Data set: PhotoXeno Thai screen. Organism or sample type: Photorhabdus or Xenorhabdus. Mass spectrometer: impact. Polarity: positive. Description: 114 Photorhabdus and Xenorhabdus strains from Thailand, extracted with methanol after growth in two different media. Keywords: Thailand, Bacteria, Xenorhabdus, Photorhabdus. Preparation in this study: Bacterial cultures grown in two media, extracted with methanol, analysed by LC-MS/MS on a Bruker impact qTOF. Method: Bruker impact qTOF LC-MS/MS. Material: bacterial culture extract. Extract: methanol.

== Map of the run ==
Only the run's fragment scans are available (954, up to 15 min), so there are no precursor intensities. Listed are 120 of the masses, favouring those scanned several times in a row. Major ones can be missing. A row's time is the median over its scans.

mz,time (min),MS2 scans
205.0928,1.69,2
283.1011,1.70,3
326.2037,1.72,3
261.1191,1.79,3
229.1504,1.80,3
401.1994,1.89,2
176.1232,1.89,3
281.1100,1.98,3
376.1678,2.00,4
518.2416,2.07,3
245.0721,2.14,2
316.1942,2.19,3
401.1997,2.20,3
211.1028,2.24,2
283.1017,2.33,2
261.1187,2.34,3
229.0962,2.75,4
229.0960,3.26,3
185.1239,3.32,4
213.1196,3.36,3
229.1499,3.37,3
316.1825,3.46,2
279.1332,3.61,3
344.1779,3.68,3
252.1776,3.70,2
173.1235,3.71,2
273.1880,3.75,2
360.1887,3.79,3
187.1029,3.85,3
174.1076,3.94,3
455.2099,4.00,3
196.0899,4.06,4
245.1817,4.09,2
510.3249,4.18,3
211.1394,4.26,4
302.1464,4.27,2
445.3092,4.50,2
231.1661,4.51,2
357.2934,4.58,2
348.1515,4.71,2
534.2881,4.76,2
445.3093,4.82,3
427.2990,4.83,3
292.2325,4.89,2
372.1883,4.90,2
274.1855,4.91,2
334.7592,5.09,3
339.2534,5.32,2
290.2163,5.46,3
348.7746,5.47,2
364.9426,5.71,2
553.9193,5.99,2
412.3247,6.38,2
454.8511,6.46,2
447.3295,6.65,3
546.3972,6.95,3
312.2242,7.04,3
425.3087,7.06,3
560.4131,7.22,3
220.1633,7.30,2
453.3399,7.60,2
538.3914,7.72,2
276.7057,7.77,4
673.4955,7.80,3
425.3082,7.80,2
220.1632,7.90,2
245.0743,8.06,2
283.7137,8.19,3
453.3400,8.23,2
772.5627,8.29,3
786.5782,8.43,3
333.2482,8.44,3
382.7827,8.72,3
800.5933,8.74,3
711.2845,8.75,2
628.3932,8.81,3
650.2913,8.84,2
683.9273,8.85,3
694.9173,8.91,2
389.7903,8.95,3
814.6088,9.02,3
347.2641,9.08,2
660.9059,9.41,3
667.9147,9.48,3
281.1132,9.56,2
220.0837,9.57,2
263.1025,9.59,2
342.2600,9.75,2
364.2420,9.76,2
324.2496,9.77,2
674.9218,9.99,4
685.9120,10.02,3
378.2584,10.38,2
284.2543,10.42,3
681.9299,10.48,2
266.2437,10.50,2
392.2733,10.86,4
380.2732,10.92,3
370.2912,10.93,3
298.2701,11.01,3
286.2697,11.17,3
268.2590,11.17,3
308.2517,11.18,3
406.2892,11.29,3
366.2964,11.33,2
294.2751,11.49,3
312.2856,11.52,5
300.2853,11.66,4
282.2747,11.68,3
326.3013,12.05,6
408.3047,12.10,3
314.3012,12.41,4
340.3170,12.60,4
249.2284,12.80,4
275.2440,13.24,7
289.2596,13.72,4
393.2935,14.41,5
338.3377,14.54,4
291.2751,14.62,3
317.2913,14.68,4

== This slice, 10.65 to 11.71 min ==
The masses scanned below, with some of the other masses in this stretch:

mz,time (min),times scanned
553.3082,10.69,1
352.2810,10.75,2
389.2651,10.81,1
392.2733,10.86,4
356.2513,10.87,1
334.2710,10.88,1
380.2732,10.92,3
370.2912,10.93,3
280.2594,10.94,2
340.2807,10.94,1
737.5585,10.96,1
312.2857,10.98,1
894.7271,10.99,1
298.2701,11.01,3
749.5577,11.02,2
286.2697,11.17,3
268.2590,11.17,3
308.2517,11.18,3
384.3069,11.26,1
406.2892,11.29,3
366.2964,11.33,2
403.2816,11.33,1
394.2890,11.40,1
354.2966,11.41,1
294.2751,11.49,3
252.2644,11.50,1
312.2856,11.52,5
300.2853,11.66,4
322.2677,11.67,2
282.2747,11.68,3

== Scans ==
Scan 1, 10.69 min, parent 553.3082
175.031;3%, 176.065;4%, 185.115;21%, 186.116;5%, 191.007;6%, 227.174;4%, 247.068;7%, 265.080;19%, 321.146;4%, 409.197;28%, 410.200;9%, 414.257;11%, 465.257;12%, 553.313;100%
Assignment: Tentatively tris[2-(2-butoxyethoxy)ethyl] phosphate, CCCCOCCOCCOP(=O)(OCCOCCOCCCC)OCCOCCOCCCC (C24H51O10P, [M+Na]+).
Structure candidates for C24H51O10P [M+Na]+, most likely first:
0.68 tris[2-(2-butoxyethoxy)ethyl] phosphate, CCCCOCCOCCOP(=O)(OCCOCCOCCCC)OCCOCCOCCCC
0.32 not listed
Annotated peaks:
409.197 C16H35NaO8P+ loss of C8H16O2
553.313 precursor

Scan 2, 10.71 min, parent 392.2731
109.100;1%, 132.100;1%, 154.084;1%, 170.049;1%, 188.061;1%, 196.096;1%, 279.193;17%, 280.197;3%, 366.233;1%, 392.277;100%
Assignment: Likely formula C21H39NO4 ([M+Na]+, ion C21H39NNaO4+). This ion alone may not settle the call.
Annotated peaks:
132.100 C6H14NO2+
196.096 C10H14NO3+
392.277 precursor

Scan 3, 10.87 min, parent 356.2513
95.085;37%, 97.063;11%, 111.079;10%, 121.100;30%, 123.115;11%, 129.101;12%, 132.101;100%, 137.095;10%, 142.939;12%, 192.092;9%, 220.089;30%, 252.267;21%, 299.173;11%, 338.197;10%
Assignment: Likely formula C21H35NO2 ([M+Na]+, ion C21H35NNaO2+). Likely class: Benzene and substituted derivatives. This ion alone may not settle the call.
Annotated peaks:
95.085 C7H11+
121.100 C9H13+
132.101 C6H14NO2+
252.267 C17H34N+ loss of C4HNaO2

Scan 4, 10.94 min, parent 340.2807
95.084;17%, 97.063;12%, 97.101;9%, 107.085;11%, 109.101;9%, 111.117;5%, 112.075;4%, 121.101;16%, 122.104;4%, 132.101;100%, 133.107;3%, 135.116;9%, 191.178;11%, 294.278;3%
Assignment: Tentatively the lipid FA 14:1 amide of leucine (C20H37NO3, [M+H]+).
Annotated peaks:
95.084 C7H11+
97.063 C6H9O+
97.101 C7H13+
107.085 C8H11+
109.101 C8H13+
111.117 C8H15+
121.101 C9H13+
132.101 C6H14NO2+
135.116 C10H15+
191.178 C14H23+ loss of C6H15NO3

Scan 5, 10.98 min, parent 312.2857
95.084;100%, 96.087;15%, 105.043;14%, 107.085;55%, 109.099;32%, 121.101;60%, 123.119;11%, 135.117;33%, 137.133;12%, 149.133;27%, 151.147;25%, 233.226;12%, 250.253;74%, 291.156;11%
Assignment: Tentative composition C19H38NO2+.
Annotated peaks:
95.084 C7H11+
107.085 C8H11+
109.099 C8H13+
121.101 C9H13+
135.117 C10H15+
137.133 C10H17+ loss of C9H21NO2
149.133 C11H17+
151.147 C11H19+ loss of C8H19NO2
233.226 C17H29+
250.253 C17H32N+ loss of C2H6O2

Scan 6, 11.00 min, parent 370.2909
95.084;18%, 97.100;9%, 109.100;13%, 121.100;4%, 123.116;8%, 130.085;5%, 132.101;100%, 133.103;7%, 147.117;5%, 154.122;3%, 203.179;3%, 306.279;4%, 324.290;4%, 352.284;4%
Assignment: This mass peaks at the same time as that of scan 2, and the two masses fit one molecule, C21H39NO4, as [M+Na]+ there and [M+H]+ here. The ion is then C21H40NO4+.
Annotated peaks:
95.084 C7H11+
97.100 C7H13+
109.100 C8H13+
121.100 C9H13+
123.116 C9H15+
130.085 C6H12NO2+
132.101 C6H14NO2+
147.117 C11H15+
306.279 C20H36NO+ loss of CH2O2 + H2O

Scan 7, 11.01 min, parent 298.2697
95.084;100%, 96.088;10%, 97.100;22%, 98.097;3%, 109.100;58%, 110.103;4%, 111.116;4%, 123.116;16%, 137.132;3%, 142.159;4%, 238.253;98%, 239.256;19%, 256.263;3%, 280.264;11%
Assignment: Likely formula C18H35NO2 ([M+H]+, ion C18H36NO2+).
Structure candidates for C18H35NO2 [M+H]+, most likely first:
0.12 CC(=O)NCCCCCCCC=CCCCCCCCO (in silico)
0.03 C=CCCCCCCCCCCCC(O)C(C)NC(C)=O (in silico)
0.85 not listed
Annotated peaks:
95.084 C7H11+
97.100 C7H13+
109.100 C8H13+ loss of C10H23NO2
123.116 C9H15+ loss of C9H21NO2
238.253 C16H32N+ loss of C2H4O2
280.264 C18H34NO+ loss of H2O

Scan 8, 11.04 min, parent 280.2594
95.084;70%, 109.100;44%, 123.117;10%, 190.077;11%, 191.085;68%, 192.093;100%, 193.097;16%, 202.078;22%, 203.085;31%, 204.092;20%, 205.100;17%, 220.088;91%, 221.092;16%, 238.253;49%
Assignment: Tentative composition C18H34NO+. A better scan would help confirm this. Some main peaks are unassigned, so the spectrum may be mixed.

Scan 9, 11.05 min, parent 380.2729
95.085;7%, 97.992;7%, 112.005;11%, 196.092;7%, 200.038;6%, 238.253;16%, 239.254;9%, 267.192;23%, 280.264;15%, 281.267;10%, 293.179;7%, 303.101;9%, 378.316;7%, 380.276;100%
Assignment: Tentative composition C20H39NNaO4+. This ion alone may not settle the call.

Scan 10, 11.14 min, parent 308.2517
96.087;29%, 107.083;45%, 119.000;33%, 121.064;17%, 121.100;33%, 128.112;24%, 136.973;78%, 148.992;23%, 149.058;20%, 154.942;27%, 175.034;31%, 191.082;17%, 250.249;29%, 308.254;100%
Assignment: Ion formula C17H35NNaO2+; adduct and structure open. This ion alone may not settle the call. Some main peaks are unassigned, so the spectrum may be mixed.

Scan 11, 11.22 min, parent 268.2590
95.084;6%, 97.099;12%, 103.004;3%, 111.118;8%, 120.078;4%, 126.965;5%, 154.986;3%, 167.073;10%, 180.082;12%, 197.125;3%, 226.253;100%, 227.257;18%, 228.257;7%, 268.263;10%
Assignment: Ion formula C17H34NO+; adduct and structure open. A better scan would help confirm this.
Structure candidates for C17H33NO [M+H]+, most likely first:
0.13 CCCCC=CCCCCCCCCCNC(C)=O (in silico)
0.87 not listed
Annotated peaks:
95.084 C7H11+ loss of C10H23NO
97.099 C7H13+ loss of C10H21NO
111.118 C8H15+ loss of C9H19NO
226.253 C15H32N+ loss of C2H2O
268.263 precursor

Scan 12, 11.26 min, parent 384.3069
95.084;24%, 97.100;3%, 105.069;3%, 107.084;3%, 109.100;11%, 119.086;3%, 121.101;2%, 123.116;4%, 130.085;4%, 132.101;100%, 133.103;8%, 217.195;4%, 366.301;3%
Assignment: Tentative composition C22H42NO4+. Likely class: Carboxylic acids and derivatives.
Annotated peaks:
95.084 C7H11+
109.100 C8H13+
132.101 C6H14NO2+

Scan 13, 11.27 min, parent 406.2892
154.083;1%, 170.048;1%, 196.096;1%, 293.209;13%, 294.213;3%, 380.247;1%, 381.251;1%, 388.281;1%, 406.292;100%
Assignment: Likely formula C22H41NO4 ([M+Na]+, ion C22H41NNaO4+). Likely class: Carboxylic acids and derivatives. This ion alone may not settle the call.
Annotated peaks:
154.083 C6H13NNaO2+
196.096 C10H14NO3+
388.281 C22H39NNaO3+ loss of H2O
406.292 precursor

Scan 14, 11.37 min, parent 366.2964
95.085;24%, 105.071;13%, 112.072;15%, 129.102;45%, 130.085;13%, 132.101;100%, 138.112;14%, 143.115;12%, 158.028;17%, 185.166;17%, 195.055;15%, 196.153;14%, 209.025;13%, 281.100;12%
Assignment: Tentative composition C22H40NO3+. Some main peaks are unassigned, so the spectrum may be mixed.

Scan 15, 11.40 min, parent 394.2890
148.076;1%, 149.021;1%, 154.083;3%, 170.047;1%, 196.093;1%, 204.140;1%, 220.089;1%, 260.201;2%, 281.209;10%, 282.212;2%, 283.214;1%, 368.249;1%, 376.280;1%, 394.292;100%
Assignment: Likely formula C21H41NO4 ([M+Na]+, ion C21H41NNaO4+).
Structure candidates for C21H41NO4 [M+Na]+, most likely first:
0.16 CCCCCCCCCCCCC(O)CC(=O)NC(CC(C)C)C(=O)O (in silico)
0.03 CCCCCCCCCCCCC(O)CC(=O)NC(C(=O)O)C(C)CC (in silico)
0.81 not listed
Annotated peaks:
148.076 C9H10NO+
154.083 C6H13NNaO2+
376.280 C21H39NNaO3+ loss of H2O
394.292 precursor

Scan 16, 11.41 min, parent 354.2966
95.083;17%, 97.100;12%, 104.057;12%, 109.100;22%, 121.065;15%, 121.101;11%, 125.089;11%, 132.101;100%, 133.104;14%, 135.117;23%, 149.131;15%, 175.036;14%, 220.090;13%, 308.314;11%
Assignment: Tentative composition C21H40NO3+.
Annotated peaks:
95.083 C7H11+
97.100 C7H13+
109.100 C8H13+
121.065 C8H9O+
121.101 C9H13+
132.101 C6H14NO2+
135.117 C10H15+
149.131 C11H17+

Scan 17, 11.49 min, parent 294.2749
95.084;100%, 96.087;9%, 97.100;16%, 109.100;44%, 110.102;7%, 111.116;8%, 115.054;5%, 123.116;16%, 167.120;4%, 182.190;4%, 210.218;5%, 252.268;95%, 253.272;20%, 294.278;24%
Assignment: Tentative composition C19H36NO+. This ion alone may not settle the call.
Annotated peaks:
95.084 C7H11+ loss of C12H25NO
97.100 C7H13+ loss of C12H23NO
109.100 C8H13+ loss of C11H23NO
111.116 C8H15+ loss of C11H21NO
123.116 C9H15+ loss of C10H21NO
182.190 C12H24N+ loss of C7H12O
210.218 C14H28N+ loss of C5H8O
252.268 C17H34N+ loss of C2H2O
294.278 precursor

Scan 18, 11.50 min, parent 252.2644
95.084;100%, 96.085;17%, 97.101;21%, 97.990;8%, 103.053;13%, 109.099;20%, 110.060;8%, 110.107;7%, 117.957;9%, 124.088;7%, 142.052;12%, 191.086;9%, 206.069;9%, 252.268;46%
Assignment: Tentative composition C17H34N+. May be an in-source fragment.
Annotated peaks:
95.084 C7H11+ loss of C10H23N
97.101 C7H13+ loss of C10H21N
109.099 C8H13+ loss of C9H21N
252.268 precursor

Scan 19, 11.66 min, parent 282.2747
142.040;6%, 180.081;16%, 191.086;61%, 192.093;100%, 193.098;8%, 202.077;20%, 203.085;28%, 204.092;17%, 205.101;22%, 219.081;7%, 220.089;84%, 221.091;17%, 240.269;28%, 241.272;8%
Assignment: Tentative composition C18H36NO+. A better scan would help confirm this. Some main peaks are unassigned, so the spectrum may be mixed.

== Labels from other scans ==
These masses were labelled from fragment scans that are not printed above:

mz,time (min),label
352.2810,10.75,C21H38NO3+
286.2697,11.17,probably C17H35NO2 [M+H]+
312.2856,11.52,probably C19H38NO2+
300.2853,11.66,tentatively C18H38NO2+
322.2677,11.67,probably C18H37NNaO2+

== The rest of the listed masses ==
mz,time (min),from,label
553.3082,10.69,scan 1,"tentatively tris[2-(2-butoxyethoxy)ethyl] phosphate, C24H51O10P [M+Na]+, usually a lab contaminant"
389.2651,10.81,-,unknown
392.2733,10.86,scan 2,probably C21H39NO4 [M+Na]+
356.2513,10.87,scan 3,probably C21H35NO2 [M+Na]+
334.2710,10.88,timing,probably [M+H]+ of the molecule that gives 356.2513 (C21H35NO2)
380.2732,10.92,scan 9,tentatively C20H39NNaO4+
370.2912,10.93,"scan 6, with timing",probably [M+H]+ of the molecule that gives 392.2733 (C21H39NO4)
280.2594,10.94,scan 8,tentatively C18H34NO+ (the spectrum may be mixed)
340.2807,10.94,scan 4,"tentatively FA 14:1 amide of leucine, C20H37NO3 [M+H]+"
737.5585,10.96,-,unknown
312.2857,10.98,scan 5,tentatively C19H38NO2+
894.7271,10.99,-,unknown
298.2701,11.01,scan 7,probably C18H35NO2 [M+H]+
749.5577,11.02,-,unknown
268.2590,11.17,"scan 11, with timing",probably [M+H-H2O]+ of the molecule that gives 286.2697 (C17H35NO2)
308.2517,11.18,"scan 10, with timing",probably [M+Na]+ of the molecule that gives 286.2697 (C17H35NO2)
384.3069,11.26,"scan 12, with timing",probably [M+H]+ of the molecule that gives 406.2892 (C22H41NO4)
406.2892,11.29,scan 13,probably C22H41NO4 [M+Na]+
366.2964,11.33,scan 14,tentatively C22H40NO3+ (the spectrum may be mixed)
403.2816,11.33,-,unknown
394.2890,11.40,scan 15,probably C21H41NO4 [M+Na]+
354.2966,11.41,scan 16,tentatively C21H40NO3+
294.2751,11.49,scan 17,tentatively C19H36NO+
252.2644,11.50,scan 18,tentatively C17H34N+
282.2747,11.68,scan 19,tentatively C18H36NO+ (the spectrum may be mixed)

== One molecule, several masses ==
- At 10.86 min, 2 masses probably come from one molecule, C21H39NO4: 392.2733 [M+Na]+ and 370.2912 [M+H]+.
- At 10.87 min, 2 masses probably come from one molecule, C21H35NO2: 356.2513 [M+Na]+ and 334.2710 [M+H]+.
- At 11.17 min, 3 masses probably come from one molecule, C17H35NO2: 286.2697 [M+H]+, 308.2517 [M+Na]+ and 268.2590 [M+H-H2O]+.
- At 11.29 min, 2 masses probably come from one molecule, C22H41NO4: 406.2892 [M+Na]+ and 384.3069 [M+H]+.